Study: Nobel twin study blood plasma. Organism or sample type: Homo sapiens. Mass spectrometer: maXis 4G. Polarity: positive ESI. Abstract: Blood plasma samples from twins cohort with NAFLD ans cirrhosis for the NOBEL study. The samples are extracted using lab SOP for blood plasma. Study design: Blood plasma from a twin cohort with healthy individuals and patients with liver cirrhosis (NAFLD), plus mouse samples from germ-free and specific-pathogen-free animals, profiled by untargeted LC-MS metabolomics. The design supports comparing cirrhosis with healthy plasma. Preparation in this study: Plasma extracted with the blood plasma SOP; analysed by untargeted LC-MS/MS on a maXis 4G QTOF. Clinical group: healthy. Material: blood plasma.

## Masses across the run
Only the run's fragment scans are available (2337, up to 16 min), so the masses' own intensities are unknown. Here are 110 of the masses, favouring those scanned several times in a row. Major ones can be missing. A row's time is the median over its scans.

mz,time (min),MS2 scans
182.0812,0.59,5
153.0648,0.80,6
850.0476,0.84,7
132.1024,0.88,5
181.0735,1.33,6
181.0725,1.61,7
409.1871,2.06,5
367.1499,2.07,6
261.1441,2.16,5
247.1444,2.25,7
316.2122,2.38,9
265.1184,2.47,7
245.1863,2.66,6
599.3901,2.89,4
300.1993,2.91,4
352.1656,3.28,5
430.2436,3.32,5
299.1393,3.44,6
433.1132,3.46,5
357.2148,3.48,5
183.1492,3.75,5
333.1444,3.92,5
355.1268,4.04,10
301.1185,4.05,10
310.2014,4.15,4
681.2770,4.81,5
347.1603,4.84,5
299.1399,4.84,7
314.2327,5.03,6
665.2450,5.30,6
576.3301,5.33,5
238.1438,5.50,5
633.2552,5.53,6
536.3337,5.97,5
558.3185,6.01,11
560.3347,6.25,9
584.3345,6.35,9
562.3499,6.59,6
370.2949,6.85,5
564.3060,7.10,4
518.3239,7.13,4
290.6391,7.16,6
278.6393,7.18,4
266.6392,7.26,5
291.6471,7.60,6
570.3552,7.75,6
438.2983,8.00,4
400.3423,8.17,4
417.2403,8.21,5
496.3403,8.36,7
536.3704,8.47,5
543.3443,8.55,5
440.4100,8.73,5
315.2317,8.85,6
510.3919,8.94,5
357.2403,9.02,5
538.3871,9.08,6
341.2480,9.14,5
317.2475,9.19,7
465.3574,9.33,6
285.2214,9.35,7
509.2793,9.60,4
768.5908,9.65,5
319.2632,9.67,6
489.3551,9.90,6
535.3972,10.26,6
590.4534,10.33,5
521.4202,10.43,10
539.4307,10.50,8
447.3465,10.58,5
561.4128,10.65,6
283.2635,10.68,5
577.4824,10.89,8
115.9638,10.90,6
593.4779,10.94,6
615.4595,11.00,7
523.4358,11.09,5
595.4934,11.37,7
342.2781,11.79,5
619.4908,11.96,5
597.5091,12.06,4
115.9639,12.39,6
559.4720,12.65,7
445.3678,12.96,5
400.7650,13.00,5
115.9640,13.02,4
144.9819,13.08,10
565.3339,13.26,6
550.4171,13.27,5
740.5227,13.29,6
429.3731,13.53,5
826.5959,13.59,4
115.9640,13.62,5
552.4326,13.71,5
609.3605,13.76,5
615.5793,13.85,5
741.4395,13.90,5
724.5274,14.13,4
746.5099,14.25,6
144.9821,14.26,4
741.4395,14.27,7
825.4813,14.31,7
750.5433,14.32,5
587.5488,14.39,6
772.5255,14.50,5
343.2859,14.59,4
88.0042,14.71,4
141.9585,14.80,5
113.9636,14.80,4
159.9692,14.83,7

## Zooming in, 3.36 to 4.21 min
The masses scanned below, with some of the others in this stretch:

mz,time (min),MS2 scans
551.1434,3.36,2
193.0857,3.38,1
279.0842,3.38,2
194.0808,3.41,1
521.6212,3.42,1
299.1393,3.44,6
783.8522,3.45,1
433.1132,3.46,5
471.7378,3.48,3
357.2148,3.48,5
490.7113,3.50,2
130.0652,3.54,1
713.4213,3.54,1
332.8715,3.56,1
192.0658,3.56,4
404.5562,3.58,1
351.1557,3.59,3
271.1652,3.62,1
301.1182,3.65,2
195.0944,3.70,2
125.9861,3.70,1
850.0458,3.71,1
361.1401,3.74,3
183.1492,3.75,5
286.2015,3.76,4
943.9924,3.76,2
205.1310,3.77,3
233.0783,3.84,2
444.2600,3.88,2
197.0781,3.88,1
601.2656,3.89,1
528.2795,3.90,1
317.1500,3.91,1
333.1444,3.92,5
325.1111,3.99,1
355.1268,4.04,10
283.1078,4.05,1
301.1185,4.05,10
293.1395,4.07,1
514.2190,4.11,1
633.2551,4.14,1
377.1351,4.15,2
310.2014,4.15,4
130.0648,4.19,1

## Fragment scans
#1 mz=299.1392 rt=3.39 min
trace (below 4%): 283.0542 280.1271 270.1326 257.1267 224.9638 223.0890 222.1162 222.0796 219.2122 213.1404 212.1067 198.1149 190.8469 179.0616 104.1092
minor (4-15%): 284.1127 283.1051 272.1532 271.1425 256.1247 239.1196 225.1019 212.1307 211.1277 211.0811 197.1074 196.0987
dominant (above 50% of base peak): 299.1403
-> Ion formula probably C17H19N2O3+.

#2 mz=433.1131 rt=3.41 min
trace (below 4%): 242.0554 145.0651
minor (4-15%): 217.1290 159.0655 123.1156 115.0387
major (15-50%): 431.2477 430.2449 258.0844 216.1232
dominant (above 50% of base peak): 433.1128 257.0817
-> Ion formula probably C21H21O10+. (p = 0.73).
Assigned peaks:
115.0387 = C5H7O3+
159.0655 = C7H11O4+
257.0817 = C15H13O4+
433.1128 = C21H21O10+ (precursor)

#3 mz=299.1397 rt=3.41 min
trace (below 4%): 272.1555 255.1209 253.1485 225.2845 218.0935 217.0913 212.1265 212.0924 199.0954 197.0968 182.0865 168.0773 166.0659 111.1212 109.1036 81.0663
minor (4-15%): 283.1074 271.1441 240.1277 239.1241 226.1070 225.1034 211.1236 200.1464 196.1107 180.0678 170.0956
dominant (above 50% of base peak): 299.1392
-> Ion formula probably C17H19N2O3+. A better scan would help confirm this.

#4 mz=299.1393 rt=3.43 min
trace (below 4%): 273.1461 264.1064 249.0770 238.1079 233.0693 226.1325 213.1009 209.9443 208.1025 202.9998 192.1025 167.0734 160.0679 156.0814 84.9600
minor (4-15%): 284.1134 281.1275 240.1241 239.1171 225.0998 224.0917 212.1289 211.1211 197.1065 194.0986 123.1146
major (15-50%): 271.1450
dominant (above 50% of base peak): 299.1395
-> C17H19N2O3+; most likely C17H18N2O3 as [M+H]+. No structure assigned.

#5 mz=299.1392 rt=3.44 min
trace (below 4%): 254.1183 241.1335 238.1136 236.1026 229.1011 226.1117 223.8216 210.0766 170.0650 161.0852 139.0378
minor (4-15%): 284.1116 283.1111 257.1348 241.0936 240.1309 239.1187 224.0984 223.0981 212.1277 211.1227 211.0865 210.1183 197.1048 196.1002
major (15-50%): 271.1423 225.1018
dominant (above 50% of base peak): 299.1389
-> C17H19N2O3+; most likely C17H18N2O3 as [M+H]+. No structure assigned.

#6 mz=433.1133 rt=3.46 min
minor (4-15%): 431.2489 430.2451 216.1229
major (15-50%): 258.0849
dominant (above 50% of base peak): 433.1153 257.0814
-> Ion formula probably C21H21O10+. (p = 0.63).
Assigned peaks:
257.0814 = C15H13O4+
433.1153 = C21H21O10+ (precursor)

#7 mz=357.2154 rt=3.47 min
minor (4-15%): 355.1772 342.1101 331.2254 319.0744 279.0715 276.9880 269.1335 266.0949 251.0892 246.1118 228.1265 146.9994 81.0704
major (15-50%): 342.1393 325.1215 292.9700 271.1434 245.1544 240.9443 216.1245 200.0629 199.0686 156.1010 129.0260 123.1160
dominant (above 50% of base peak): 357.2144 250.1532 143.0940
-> Low-mass fragments fit 81.0704 C6H9+. No confident formula. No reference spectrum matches.

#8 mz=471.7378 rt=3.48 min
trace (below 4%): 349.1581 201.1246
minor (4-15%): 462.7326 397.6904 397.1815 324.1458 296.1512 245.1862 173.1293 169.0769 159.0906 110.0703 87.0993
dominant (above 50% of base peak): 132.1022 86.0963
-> Low-mass fragments fit 132.1022 C6H14NO2+, 86.0963 C5H12N+. No confident formula. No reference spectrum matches.

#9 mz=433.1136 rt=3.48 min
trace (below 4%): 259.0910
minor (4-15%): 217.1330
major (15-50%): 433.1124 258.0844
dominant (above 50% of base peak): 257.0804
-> Ion formula probably C21H21O10+. (p = 0.63).
Assigned peaks:
257.0804 = C15H13O4+
433.1124 = C21H21O10+ (precursor)

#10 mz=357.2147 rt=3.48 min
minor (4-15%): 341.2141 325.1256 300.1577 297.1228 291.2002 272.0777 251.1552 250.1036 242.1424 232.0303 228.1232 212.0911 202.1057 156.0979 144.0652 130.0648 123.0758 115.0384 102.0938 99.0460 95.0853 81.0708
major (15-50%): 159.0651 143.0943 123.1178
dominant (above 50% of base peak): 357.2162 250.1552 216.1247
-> Low-mass fragments fit 115.0384 C5H7O3+, 95.0853 C7H11+. No confident formula. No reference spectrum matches.

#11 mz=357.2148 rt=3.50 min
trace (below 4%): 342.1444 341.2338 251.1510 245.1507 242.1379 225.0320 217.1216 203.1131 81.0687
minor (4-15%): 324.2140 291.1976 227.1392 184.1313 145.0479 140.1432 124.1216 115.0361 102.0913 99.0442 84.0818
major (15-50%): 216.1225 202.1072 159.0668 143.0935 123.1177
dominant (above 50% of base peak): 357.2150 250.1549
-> Low-mass fragments fit 102.0913 C5H12NO+. No confident formula. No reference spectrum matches.

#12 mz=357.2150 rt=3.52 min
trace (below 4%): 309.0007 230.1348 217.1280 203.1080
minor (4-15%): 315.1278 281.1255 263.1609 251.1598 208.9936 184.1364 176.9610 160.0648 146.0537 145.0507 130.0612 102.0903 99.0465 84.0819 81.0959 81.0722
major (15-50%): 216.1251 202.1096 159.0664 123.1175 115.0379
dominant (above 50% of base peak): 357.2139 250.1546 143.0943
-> Low-mass fragments fit 145.0507 C7H5N4+. No confident formula. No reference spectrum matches.

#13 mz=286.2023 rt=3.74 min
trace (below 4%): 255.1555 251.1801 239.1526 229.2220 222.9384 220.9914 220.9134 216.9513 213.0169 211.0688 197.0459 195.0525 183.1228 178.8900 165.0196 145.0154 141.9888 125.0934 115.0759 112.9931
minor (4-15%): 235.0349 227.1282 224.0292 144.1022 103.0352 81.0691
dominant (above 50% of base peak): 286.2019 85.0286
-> Lipid: CAR 8:1 (C15H27NO4, [M+H]+).
Assigned peaks:
81.0691 = C6H9+
85.0286 = C4H5O2+
115.0759 = C6H11O2+
144.1022 = C7H14NO2+
227.1282 = C12H19O4+
286.2019 = C15H28NO4+ (precursor)

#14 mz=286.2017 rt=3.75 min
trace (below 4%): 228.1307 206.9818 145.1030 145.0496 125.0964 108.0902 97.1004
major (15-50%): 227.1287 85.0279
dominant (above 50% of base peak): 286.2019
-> The ion is C15H28NO4+. (p = 1.00). Likely class: Fatty Acyls.
Assigned peaks:
85.0279 = C4H5O2+
125.0964 = C8H13O+
227.1287 = C12H19O4+
286.2019 = C15H28NO4+ (precursor)

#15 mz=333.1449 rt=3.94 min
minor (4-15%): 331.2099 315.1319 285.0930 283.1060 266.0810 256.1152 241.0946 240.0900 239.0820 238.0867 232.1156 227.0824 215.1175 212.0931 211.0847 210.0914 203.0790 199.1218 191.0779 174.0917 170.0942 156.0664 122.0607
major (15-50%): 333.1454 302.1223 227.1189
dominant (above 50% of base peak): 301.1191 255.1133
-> C17H21N2O5+; most likely C17H20N2O5 as [M+H]+. No structure assigned. (p = 0.92).
Assigned peaks:
122.0607 = C7H8NO+
156.0664 = C7H10NO3+
174.0917 = C11H12NO+
210.0914 = C14H12NO+
215.1175 = C13H15N2O+
227.0824 = C13H11N2O2+
227.1189 = C14H15N2O+
238.0867 = C15H12NO2+
239.0820 = C14H11N2O2+
240.0900 = C14H12N2O2+•
241.0946 = C11H15NO5+•
255.1133 = C15H15N2O2+
266.0810 = C16H12NO3+
301.1191 = C16H17N2O4+
333.1454 = C17H21N2O5+ (precursor)

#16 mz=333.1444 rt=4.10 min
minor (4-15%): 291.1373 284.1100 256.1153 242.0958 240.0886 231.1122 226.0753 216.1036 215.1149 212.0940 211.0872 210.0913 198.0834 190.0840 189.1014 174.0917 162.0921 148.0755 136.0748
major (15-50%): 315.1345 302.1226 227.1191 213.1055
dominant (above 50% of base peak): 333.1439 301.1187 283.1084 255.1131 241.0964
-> C17H21N2O5+; most likely C17H20N2O5 as [M+H]+. No structure assigned. (p = 0.95).
Assigned peaks:
136.0748 = C8H10NO+
148.0755 = C9H10NO+
162.0921 = C10H12NO+
174.0917 = C11H12NO+
189.1014 = C11H13N2O+
210.0913 = C14H12NO+
211.0872 = C13H11N2O+
212.0940 = C13H12N2O+•
231.1122 = C13H15N2O2+
240.0886 = C14H12N2O2+•
241.0964 = C14H13N2O2+
255.1131 = C15H15N2O2+
283.1084 = C16H15N2O3+
301.1187 = C16H17N2O4+
315.1345 = C17H19N2O4+
333.1439 = C17H21N2O5+ (precursor)

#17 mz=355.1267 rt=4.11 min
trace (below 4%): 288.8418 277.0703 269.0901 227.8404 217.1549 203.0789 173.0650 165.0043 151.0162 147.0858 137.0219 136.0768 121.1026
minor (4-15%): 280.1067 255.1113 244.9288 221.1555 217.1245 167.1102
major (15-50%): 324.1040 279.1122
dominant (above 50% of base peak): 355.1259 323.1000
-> C17H20N2NaO5+; most likely C17H20N2O5 as [M+Na]+. No structure assigned. This ion alone may not settle the call. (p = 0.90).
Assigned peaks:
255.1113 = C13H16N2NaO2+
279.1122 = C17H15N2O2+
323.1000 = C16H16N2NaO4+
355.1259 = C17H20N2NaO5+ (precursor)

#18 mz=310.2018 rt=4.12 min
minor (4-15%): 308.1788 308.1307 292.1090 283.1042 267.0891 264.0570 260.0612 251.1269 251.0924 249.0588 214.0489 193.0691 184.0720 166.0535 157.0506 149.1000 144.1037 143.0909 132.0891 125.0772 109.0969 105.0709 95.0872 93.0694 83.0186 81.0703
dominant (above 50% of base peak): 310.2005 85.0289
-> The ion is C17H28NO4+. (p = 0.96). Likely class: Fatty Acyls.
Assigned peaks:
81.0703 = C6H9+
85.0289 = C4H5O2+
93.0694 = C7H9+
251.1269 = C14H19O4+
310.2005 = C17H28NO4+ (precursor)

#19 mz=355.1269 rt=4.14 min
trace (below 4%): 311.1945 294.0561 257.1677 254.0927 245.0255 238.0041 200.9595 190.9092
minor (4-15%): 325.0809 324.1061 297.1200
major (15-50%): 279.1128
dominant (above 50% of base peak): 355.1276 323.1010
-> C17H20N2NaO5+; most likely C17H20N2O5 as [M+Na]+. No structure assigned. This ion alone may not settle the call. (p = 0.90).
Assigned peaks:
279.1128 = C17H15N2O2+
297.1200 = C15H18N2NaO3+
323.1010 = C16H16N2NaO4+
355.1276 = C17H20N2NaO5+ (precursor)

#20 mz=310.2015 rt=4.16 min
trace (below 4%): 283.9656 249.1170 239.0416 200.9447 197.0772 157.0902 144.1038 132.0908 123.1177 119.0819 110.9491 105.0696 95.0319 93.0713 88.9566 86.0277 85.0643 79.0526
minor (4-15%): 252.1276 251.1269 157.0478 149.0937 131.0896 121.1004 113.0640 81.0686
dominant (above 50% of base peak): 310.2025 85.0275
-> The ion is C17H28NO4+. (p = 0.92). Likely class: Fatty Acyls.
Assigned peaks:
85.0275 = C4H5O2+
85.0643 = C5H9O+
105.0696 = C8H9+
121.1004 = C9H13+
251.1269 = C14H19O4+
310.2025 = C17H28NO4+ (precursor)

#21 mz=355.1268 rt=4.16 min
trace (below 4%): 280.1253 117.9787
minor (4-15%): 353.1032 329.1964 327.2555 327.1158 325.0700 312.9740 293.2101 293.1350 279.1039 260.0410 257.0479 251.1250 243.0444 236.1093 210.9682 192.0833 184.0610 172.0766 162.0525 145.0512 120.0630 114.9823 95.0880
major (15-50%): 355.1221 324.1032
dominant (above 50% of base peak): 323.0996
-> C17H20N2NaO5+; most likely C17H20N2O5 as [M+Na]+. No structure assigned. This ion alone may not settle the call. (p = 0.90).
Assigned peaks:
162.0525 = C7H9NNaO2+
172.0766 = C11H10NO+
184.0610 = C8H10NO4+
323.0996 = C16H16N2NaO4+

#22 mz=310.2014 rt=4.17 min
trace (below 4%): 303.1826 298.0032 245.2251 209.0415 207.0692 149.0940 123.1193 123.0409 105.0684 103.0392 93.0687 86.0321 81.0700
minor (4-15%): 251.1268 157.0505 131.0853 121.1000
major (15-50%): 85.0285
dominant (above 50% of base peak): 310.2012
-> The ion is C17H28NO4+. (p = 1.00). Likely class: Fatty Acyls.
Assigned peaks:
81.0700 = C6H9+
85.0285 = C4H5O2+
103.0392 = C4H7O3+
131.0853 = C10H11+
251.1268 = C14H19O4+
310.2012 = C17H28NO4+ (precursor)

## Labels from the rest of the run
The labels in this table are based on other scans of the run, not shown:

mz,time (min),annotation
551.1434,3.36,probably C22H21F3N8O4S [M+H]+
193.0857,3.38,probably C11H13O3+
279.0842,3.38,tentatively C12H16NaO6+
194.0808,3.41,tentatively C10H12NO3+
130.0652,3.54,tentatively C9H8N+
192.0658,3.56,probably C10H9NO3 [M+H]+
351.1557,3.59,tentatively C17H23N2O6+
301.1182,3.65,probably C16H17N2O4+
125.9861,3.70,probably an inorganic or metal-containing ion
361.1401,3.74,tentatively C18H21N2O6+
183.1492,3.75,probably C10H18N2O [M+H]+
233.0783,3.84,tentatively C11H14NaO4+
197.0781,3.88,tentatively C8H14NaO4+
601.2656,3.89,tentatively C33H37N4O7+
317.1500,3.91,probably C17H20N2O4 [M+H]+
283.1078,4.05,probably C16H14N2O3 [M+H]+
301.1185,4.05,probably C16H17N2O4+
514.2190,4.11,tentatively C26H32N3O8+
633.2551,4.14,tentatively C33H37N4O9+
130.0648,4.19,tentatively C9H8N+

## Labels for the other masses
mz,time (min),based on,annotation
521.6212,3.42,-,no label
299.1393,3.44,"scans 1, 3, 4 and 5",probably C17H18N2O3 [M+H]+
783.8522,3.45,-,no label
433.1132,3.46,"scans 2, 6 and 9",tentatively C21H21O10+
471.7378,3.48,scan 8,no label
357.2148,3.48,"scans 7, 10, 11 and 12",no label
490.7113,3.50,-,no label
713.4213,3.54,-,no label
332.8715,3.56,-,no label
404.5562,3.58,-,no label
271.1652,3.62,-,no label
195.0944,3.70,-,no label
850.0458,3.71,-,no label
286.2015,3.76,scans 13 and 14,"CAR 8:1, C15H27NO4 [M+H]+"
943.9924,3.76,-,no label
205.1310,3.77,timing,probably [M+Na]+ of the molecule that gives 183.1492 (C10H18N2O)
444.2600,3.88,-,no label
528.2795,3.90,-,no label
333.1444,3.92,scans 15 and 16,probably C17H20N2O5 [M+H]+
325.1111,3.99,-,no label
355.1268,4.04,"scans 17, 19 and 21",probably C17H20N2O5 [M+Na]+
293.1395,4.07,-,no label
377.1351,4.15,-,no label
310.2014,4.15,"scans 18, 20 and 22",C17H28NO4+

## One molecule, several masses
- At 3.75 min, 2 masses probably come from one molecule, C10H18N2O: 183.1492 [M+H]+ and 205.1310 [M+Na]+.